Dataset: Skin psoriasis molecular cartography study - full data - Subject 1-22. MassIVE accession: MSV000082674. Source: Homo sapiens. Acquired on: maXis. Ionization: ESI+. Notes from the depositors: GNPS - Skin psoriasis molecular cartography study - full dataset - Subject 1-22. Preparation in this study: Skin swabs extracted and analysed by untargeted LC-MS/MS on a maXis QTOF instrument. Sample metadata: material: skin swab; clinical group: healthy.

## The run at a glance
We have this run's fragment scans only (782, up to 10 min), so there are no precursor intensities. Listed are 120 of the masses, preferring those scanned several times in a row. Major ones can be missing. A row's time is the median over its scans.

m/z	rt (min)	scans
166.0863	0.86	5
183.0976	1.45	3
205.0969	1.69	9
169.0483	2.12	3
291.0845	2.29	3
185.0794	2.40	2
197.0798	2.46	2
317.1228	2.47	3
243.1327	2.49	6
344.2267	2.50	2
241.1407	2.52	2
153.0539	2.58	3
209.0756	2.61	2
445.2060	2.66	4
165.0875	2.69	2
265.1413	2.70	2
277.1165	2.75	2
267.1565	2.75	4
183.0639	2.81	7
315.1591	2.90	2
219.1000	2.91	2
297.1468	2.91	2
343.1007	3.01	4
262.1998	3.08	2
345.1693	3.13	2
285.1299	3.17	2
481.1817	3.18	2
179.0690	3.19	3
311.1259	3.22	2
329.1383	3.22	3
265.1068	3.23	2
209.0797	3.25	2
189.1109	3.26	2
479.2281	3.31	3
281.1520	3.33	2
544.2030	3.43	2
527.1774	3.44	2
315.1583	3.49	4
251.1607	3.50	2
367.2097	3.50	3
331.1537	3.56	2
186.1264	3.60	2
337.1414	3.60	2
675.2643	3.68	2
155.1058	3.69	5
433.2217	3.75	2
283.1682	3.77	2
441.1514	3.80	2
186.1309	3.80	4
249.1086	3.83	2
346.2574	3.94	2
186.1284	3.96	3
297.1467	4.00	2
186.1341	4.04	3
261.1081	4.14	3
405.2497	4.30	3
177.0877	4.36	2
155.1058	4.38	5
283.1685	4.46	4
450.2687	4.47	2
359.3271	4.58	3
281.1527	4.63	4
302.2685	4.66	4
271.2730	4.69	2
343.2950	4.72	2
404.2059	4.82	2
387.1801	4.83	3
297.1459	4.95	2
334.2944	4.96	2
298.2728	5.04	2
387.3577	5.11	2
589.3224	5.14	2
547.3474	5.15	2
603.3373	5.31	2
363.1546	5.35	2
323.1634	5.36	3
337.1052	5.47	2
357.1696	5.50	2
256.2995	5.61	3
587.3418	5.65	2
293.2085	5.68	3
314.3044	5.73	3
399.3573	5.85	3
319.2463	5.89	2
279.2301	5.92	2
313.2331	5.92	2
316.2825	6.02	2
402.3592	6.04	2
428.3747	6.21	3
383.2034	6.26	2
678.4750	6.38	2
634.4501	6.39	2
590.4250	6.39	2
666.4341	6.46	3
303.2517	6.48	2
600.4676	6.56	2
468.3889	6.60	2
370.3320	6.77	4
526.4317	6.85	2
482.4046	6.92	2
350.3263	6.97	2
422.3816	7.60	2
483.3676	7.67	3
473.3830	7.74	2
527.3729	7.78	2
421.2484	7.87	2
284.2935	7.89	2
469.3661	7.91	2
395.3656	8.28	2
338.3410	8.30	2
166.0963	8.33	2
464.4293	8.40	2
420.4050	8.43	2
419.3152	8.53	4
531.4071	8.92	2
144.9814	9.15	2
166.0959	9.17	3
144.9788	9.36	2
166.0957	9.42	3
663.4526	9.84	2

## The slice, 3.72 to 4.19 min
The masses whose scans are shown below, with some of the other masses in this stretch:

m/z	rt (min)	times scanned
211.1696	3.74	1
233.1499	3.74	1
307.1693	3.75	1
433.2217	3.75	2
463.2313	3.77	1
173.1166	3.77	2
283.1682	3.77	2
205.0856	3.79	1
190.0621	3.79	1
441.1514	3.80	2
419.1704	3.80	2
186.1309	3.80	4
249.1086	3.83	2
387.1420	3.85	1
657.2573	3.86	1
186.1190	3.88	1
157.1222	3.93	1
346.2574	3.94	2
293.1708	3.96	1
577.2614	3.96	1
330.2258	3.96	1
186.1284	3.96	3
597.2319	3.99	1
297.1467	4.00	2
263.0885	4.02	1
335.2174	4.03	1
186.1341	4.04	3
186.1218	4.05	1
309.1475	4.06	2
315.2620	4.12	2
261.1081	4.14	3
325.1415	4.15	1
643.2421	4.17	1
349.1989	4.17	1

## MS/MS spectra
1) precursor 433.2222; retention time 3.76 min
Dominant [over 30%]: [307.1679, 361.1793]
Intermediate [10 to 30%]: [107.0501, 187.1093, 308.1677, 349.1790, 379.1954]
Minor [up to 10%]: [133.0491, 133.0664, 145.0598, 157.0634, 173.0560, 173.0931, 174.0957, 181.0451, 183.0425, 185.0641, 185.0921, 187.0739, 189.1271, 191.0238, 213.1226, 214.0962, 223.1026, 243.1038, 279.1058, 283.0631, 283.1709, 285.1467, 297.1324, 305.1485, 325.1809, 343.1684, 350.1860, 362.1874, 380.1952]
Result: Ion C24H33O7+, likely [M+H]+ of C24H32O7; structure open. This scan alone may not settle the call.
Peaks: 107.0501 C7H7O+; 133.0491 C5H9O4+; 157.0634 C11H9O+; 185.0641 C5H13O7+; 187.0739 C12H11O2+; 189.1271 C13H17O+; 283.1709 C19H23O2+; 307.1679 C21H23O2+; 325.1809 C21H25O3+; 349.1790 C23H25O3+; 361.1793 C24H25O3+

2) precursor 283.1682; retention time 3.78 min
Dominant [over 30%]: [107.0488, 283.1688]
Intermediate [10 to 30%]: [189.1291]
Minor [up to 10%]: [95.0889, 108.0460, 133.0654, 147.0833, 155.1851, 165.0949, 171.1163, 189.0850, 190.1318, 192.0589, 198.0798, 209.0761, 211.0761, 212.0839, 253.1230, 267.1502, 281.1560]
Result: Tentative composition C19H23O2+. This scan alone may not settle the call.
Peaks: 107.0488 C7H7O+; 133.0654 C9H9O+; 283.1688 precursor

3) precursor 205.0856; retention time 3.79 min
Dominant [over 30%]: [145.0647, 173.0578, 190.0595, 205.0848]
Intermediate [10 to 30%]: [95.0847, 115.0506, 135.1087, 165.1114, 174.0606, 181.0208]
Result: Tentative composition C12H13O3+. This scan alone may not settle the call. Much of the strong signal is not assigned to this ion.

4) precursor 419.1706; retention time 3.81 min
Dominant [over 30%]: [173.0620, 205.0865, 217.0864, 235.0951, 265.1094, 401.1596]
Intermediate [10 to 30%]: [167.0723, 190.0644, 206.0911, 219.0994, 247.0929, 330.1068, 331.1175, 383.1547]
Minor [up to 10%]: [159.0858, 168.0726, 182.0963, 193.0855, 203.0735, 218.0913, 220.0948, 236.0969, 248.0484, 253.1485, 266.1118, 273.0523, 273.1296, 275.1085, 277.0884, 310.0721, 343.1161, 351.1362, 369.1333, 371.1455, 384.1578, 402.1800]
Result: [M+H]+ of C22H26O8; best candidate, uncertain: syringaresinol, COc1cc(C2OCC3C(c4cc(OC)c(O)c(OC)c4)OCC23)cc(OC)c1O. Class: Furanoid lignans.
Peaks: 193.0855 C11H13O3+; 205.0865 C12H13O3+; 217.0864 C13H13O3+; 235.0951 C13H15O4+; 275.1085 C19H15O2+; 331.1175 C18H19O6+; 343.1161 C19H19O6+; 369.1333 C21H21O6+; 401.1596 C22H25O7+
Chance of each structure for C22H26O8 [M+H]+: syringaresinol, COc1cc(C2OCC3C(c4cc(OC)c(O)c(OC)c4)OCC23)cc(OC)c1O: 0.58; not listed: 0.42

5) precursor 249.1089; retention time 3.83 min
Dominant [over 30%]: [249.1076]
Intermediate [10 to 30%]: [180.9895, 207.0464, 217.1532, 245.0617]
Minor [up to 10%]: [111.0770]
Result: Tentative composition C12H18NaO4+.

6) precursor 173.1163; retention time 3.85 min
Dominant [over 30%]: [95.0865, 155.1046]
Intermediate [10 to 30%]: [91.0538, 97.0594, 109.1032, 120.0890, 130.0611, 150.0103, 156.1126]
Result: Tentative composition C9H17O3+. This scan alone may not settle the call.

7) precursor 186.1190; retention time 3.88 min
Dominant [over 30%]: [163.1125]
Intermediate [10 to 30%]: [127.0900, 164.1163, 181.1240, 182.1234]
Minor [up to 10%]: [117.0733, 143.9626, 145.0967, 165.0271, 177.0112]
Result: Formula: undetermined. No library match.

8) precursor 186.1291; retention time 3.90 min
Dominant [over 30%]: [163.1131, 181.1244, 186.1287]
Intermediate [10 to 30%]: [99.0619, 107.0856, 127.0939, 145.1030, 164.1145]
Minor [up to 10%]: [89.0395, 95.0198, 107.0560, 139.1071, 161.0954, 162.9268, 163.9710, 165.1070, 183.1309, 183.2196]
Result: Low-mass fragments fit 107.0856 C8H11+, 89.0395 C7H5+. Formula: undetermined. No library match.

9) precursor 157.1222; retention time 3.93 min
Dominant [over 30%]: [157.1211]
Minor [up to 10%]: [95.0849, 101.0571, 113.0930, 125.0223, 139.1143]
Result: Ion C9H17O2+, likely [M+H]+ of C9H16O2; structure open.

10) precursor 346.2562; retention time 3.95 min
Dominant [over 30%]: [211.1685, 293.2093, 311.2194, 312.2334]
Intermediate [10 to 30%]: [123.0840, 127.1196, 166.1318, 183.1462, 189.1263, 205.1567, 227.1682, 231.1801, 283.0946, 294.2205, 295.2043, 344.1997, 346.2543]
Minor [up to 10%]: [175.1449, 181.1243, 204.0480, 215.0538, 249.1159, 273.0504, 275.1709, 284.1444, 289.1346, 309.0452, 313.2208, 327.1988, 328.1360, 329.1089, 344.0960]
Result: Tentative composition C18H36NO5+. This scan alone may not settle the call.
Peaks: 189.1263 C13H17O+; 211.1685 C13H23O2+; 227.1682 C16H21N+•; 293.2093 C18H29O3+; 294.2205 C18H30O3+•; 311.2194 C18H31O4+; 346.2543 precursor

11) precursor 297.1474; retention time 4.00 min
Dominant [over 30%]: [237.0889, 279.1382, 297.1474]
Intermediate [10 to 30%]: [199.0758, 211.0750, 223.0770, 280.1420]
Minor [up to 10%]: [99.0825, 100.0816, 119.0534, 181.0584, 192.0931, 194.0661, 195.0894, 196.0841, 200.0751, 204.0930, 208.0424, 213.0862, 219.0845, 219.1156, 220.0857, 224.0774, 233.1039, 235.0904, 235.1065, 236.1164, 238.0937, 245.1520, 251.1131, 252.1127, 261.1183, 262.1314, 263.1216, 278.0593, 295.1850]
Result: The ion is C19H21O3+. This scan alone may not settle the call.

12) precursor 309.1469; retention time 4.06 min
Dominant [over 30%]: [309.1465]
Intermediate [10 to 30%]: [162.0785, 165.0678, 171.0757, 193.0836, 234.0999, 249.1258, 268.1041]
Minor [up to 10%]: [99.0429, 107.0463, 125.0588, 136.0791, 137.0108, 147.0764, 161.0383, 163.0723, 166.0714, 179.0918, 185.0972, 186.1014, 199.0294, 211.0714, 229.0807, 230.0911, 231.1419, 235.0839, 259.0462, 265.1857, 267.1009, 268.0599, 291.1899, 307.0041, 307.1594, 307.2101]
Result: Losses from the precursor: C3H6 to 267.1009, C2H4O2 to 249.1258. Formula: undetermined. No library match.

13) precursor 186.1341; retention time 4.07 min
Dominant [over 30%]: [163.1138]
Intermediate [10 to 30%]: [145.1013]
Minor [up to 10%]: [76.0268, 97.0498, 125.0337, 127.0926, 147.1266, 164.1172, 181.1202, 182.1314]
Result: Low-mass fragments fit 97.0498 C3H5N4+. Formula: undetermined. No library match.

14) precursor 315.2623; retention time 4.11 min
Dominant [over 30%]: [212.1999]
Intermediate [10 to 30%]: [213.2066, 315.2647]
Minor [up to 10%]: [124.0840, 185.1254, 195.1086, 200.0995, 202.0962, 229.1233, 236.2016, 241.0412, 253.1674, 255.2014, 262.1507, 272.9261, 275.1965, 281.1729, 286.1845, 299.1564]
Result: Tentative composition C17H35N2O3+. This scan alone may not settle the call.
Peaks: 212.1999 C13H26NO+; 315.2647 precursor

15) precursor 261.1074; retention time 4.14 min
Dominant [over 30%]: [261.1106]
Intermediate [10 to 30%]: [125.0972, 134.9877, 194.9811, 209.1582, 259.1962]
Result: Tentative composition C13H18NaO4+. This scan alone may not settle the call.

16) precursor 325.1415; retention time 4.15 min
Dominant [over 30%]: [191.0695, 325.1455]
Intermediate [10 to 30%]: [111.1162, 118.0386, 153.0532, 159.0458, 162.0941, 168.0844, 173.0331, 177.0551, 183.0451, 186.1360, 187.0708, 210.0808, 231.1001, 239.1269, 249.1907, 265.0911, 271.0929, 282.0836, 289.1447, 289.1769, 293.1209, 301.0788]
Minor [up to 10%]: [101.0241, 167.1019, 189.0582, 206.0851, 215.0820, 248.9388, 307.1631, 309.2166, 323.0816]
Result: Tentative composition C20H21O4+. This scan alone may not settle the call.

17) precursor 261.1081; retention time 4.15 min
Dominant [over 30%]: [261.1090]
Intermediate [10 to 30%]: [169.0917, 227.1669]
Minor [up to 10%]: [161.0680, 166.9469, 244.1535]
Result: Tentative composition C13H18NaO4+. This scan alone may not settle the call.

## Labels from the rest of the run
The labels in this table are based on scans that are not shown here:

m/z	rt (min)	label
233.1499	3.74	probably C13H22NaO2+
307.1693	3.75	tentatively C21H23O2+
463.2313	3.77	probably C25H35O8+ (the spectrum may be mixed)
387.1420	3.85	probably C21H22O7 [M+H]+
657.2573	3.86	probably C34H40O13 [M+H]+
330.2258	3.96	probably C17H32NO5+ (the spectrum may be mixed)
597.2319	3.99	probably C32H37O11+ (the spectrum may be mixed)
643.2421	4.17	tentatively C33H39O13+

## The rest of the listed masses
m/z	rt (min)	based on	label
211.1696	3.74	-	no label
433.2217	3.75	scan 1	probably C24H32O7 [M+H]+
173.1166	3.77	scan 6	tentatively C9H17O3+
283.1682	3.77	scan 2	tentatively C19H23O2+
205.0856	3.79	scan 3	tentatively C12H13O3+ (the spectrum may be mixed)
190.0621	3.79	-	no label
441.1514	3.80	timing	probably [M+Na]+ of the molecule that gives 419.1704 (tentatively syringaresinol)
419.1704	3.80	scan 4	tentatively syringaresinol, C22H26O8 [M+H]+
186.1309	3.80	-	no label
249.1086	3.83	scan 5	tentatively C12H18NaO4+
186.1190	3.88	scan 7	no label
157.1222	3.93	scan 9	probably C9H16O2 [M+H]+
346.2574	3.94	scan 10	tentatively C18H36NO5+
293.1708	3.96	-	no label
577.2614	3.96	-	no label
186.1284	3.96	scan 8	no label
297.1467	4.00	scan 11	probably C19H21O3+
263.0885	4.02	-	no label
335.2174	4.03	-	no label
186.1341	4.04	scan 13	no label
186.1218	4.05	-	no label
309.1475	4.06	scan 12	no label
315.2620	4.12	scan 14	tentatively C17H35N2O3+
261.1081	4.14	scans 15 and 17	tentatively C13H18NaO4+
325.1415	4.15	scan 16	tentatively C20H21O4+
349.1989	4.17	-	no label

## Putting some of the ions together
- At 3.80 min, 2 masses probably come from one molecule, tentatively syringaresinol (C22H26O8): 419.1704 [M+H]+ and 441.1514 [M+Na]+.